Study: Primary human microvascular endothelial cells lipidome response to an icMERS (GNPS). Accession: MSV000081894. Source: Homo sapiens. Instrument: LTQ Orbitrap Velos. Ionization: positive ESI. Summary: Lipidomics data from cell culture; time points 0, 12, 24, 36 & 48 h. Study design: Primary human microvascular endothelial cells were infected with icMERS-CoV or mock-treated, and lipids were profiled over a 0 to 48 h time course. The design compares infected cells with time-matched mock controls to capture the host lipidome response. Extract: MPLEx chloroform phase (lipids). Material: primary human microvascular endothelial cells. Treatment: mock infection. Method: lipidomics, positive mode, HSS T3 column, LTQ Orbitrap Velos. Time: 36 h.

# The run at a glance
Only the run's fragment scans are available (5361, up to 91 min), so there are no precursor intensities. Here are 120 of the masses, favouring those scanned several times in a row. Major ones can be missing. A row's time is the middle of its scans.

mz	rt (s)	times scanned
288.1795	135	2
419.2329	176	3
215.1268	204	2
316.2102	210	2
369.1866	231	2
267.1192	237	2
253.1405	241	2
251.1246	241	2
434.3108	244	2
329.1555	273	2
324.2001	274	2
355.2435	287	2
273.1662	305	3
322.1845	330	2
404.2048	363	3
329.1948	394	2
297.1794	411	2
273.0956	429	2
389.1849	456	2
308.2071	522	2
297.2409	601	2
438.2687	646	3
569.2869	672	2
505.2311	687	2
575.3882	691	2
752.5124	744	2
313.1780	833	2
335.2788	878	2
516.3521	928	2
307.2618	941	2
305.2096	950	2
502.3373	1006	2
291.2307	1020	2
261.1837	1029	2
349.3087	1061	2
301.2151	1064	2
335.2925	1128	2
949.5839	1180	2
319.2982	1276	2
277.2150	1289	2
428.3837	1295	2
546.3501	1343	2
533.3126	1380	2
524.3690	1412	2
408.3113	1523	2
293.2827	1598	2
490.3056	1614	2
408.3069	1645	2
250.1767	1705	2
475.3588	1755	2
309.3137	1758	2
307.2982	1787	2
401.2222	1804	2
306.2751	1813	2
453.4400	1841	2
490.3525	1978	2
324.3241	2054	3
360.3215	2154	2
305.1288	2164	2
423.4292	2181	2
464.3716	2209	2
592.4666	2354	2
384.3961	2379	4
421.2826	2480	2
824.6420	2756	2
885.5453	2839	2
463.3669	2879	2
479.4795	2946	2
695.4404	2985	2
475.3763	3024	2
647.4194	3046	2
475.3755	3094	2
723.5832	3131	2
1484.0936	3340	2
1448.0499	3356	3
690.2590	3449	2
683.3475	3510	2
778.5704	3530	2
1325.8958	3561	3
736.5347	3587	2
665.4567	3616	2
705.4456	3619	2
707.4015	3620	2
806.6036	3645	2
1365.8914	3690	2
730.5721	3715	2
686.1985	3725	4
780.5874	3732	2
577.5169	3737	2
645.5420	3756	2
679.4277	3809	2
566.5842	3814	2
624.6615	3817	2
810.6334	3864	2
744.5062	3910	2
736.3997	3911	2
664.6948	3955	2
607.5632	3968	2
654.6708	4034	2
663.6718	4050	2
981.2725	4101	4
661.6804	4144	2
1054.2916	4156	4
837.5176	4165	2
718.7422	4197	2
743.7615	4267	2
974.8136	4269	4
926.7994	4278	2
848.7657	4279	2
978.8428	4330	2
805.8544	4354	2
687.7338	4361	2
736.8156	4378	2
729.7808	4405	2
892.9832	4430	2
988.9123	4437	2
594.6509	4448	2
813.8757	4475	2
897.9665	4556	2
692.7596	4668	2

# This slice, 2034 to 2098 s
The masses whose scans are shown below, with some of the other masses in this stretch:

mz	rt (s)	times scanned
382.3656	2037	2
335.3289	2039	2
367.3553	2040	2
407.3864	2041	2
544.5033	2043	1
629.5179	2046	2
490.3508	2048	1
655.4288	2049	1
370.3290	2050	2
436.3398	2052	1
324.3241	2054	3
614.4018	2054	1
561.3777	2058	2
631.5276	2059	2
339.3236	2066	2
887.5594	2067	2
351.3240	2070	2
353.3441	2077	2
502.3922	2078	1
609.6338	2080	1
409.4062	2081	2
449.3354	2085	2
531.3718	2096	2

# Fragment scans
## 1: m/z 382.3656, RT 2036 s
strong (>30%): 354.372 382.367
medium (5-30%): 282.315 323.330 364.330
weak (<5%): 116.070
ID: Likely formula C24H47NO2 ([M+H]+, ion C24H48NO2+).
Annotated peaks: m/z 382.367 C24H48NO2+ (precursor); m/z 354.372 C23H48NO+; m/z 323.330 C22H43O+; m/z 282.315 C19H40N+

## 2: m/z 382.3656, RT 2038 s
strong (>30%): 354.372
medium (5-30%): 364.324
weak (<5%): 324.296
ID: Likely formula C24H47NO2 ([M+H]+, ion C24H48NO2+). A better scan would help confirm this.
Annotated peaks: m/z 354.372 C23H48NO+

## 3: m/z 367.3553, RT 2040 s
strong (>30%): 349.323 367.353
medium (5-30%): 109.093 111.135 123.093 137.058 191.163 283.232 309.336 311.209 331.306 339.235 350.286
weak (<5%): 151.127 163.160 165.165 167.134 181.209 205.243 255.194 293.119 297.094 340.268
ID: Ion formula probably C24H47O2+. Much of the strong signal is not assigned to this ion.

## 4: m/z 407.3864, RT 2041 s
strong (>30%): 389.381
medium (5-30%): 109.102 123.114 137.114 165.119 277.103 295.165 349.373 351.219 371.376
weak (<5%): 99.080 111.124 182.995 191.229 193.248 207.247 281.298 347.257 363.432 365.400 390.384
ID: Ion formula probably C27H51O2+.

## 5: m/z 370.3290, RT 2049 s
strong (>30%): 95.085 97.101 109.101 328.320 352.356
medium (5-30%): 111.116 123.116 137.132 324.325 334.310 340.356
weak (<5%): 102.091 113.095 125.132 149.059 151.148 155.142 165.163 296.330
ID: Likely formula C22H43NO3 ([M+H]+, ion C22H44NO3+).
Annotated peaks: m/z 334.310 C22H40NO+; m/z 328.320 C20H42NO2+; m/z 324.325 C21H42NO+; m/z 151.148 C11H19+; m/z 137.132 C10H17+; m/z 123.116 C9H15+; m/z 113.095 C7H13O+; m/z 111.116 C8H15+; m/z 109.101 C8H13+; m/z 97.101 C7H13+; m/z 95.085 C7H11+

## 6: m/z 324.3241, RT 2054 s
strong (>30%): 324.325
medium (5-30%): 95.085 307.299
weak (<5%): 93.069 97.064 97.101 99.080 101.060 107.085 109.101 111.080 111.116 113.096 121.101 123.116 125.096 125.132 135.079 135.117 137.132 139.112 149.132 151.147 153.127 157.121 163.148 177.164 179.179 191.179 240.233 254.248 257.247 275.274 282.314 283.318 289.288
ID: A weak lead: FA 21:1 amide, C21H41NO, [M+H]+.
Annotated peaks: m/z 324.325 C21H42NO+ (precursor); m/z 307.299 C21H39O+; m/z 289.288 C21H37+; m/z 282.314 C19H40N+; m/z 163.148 C12H19+; m/z 153.127 C10H17O+; m/z 151.147 C11H19+; m/z 149.132 C11H17+; m/z 139.112 C9H15O+; m/z 137.132 C10H17+; m/z 135.117 C10H15+; m/z 125.132 C9H17+; m/z 125.096 C8H13O+; m/z 123.116 C9H15+; m/z 121.101 C9H13+; m/z 113.096 C7H13O+; m/z 111.116 C8H15+; m/z 111.080 C7H11O+; m/z 109.101 C8H13+; m/z 107.085 C8H11+; m/z 99.080 C6H11O+; m/z 97.101 C7H13+; m/z 97.064 C6H9O+; m/z 95.085 C7H11+

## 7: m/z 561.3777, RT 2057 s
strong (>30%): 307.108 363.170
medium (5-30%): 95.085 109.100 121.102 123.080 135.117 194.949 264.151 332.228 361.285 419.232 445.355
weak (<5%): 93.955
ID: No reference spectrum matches. No confident formula. By mass alone: 109.100 C8H13+, 95.085 C7H11+.

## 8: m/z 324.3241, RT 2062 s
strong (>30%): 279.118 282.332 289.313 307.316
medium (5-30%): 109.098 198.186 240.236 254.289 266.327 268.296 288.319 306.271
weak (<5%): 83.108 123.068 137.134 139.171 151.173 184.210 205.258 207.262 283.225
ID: Ion formula probably C21H42NO+. A better scan would help confirm this.

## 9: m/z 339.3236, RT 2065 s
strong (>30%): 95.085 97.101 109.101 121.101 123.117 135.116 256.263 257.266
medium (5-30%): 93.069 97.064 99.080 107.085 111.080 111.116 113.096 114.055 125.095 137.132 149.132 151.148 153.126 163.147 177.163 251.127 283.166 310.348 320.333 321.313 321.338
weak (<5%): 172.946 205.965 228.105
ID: Likely formula C22H42O2 ([M+H]+, ion C22H43O2+).
Annotated peaks: m/z 321.313 C22H41O+; m/z 177.163 C13H21+; m/z 163.147 C12H19+; m/z 153.126 C10H17O+; m/z 151.148 C11H19+; m/z 149.132 C11H17+; m/z 137.132 C10H17+; m/z 135.116 C10H15+; m/z 125.095 C8H13O+; m/z 123.117 C9H15+; m/z 121.101 C9H13+; m/z 113.096 C7H13O+; m/z 111.116 C8H15+; m/z 111.080 C7H11O+; m/z 109.101 C8H13+; m/z 107.085 C8H11+; m/z 99.080 C6H11O+; m/z 97.101 C7H13+; m/z 97.064 C6H9O+; m/z 95.085 C7H11+; m/z 93.069 C7H9+

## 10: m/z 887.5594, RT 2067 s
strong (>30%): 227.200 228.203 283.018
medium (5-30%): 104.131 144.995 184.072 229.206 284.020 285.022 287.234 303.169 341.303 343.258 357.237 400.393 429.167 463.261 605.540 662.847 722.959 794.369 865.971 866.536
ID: Ion formula probably C47H84O13P+. A better scan would help confirm this.

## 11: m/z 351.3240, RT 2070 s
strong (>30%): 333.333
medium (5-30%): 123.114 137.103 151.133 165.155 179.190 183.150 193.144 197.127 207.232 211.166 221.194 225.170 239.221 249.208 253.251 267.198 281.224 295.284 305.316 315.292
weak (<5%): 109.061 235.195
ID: The ion is C23H43O2+. A better scan would help confirm this. Much of the strong signal is not assigned to this ion.

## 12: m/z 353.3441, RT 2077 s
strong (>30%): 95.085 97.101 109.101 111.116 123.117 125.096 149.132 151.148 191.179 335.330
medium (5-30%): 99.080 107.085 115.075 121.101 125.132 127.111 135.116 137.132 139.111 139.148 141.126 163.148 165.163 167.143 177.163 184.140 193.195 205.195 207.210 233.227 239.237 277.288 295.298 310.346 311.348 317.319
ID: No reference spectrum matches. No confident formula. By mass alone: 151.148 C11H19+, 149.132 C11H17+, 139.148 C10H19+, 139.111 C9H15O+, 137.132 C10H17+, 135.116 C10H15+, 127.111 C8H15O+, 125.132 C9H17+, 125.096 C8H13O+, 123.117 C9H15+, 121.101 C9H13+, 111.116 C8H15+, 109.101 C8H13+, 107.085 C8H11+, 97.101 C7H13+, 95.085 C7H11+.

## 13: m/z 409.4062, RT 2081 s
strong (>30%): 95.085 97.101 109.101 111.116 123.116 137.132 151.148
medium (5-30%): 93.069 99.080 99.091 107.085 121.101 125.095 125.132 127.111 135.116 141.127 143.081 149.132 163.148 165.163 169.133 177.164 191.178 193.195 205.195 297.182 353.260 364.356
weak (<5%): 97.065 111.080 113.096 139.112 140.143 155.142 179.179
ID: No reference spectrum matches. No confident formula. By mass alone: 169.133 C9H17N2O+, 165.163 C12H21+, 163.148 C12H19+, 151.148 C11H19+, 149.132 C11H17+, 143.081 C6H11N2O2+, 137.132 C10H17+, 135.116 C10H15+, 125.132 C9H17+, 123.116 C9H15+, 121.101 C9H13+, 111.116 C8H15+, 109.101 C8H13+, 107.085 C8H11+, 99.091 C5H11N2+, 97.101 C7H13+, 95.085 C7H11+, 93.069 C7H9+.

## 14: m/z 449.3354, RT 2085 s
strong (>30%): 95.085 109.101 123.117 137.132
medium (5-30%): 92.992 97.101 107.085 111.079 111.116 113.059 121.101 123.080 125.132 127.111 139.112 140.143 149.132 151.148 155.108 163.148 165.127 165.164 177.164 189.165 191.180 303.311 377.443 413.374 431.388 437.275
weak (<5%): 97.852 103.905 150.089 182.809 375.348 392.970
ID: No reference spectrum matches. Tentative formulas, best first: C26H45N2O4+, score 0.74. Top candidate: [M+H]+ of C26H44N2O4. Under C26H45N2O4+: fragment formulas: 191.180 C14H23+, 177.164 C13H21+, 165.164 C12H21+, 165.127 C11H17O+, 163.148 C12H19+, 151.148 C11H19+, 149.132 C11H17+, 140.143 C9H18N+, 139.112 C9H15O+, 137.132 C10H17+, 127.111 C8H15O+, 125.132 C9H17+, 123.117 C9H15+, 123.080 C8H11O+, 121.101 C9H13+, 113.059 C6H9O2+, 111.116 C8H15+, 111.079 C7H11O+, 109.101 C8H13+, 107.085 C8H11+, 97.101 C7H13+, 95.085 C7H11+.

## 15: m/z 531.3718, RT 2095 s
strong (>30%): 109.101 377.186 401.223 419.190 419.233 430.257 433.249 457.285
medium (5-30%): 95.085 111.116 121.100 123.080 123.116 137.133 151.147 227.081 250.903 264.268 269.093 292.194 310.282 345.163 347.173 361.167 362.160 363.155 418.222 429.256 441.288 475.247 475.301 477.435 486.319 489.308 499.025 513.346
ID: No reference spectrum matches. No confident formula. By mass alone: 151.147 C11H19+, 123.116 C9H15+, 123.080 C8H11O+, 121.100 C9H13+, 111.116 C8H15+, 109.101 C8H13+, 95.085 C7H11+.

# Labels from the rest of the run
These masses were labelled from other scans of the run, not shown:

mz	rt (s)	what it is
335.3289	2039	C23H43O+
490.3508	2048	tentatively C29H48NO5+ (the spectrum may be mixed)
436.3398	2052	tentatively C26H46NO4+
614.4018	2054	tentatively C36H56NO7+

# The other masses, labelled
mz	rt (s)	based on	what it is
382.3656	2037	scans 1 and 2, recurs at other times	probably C24H47NO2 [M+H]+ (perhaps background, or a peak's tail)
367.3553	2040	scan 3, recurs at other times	tentatively C24H47O2+ (the spectrum may be mixed) (perhaps background, or a peak's tail)
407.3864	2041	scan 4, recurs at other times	tentatively C27H51O2+ (perhaps background, or a peak's tail)
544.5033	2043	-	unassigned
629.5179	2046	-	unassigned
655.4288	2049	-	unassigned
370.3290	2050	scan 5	probably C22H43NO3 [M+H]+
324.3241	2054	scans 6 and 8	tentatively FA 21:1 amide, C21H41NO [M+H]+, usually a lab contaminant
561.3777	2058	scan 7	unassigned
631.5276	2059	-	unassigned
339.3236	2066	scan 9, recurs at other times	probably C22H42O2 [M+H]+ (perhaps background, or a peak's tail)
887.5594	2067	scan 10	tentatively C47H84O13P+
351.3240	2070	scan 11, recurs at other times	probably C23H43O2+ (the spectrum may be mixed) (perhaps background, or a peak's tail)
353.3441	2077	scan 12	unassigned
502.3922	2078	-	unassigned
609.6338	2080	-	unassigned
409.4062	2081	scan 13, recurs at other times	unassigned (perhaps background, or a peak's tail)
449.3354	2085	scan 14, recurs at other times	unassigned (perhaps background, or a peak's tail)
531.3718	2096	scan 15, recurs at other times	unassigned (perhaps background, or a peak's tail)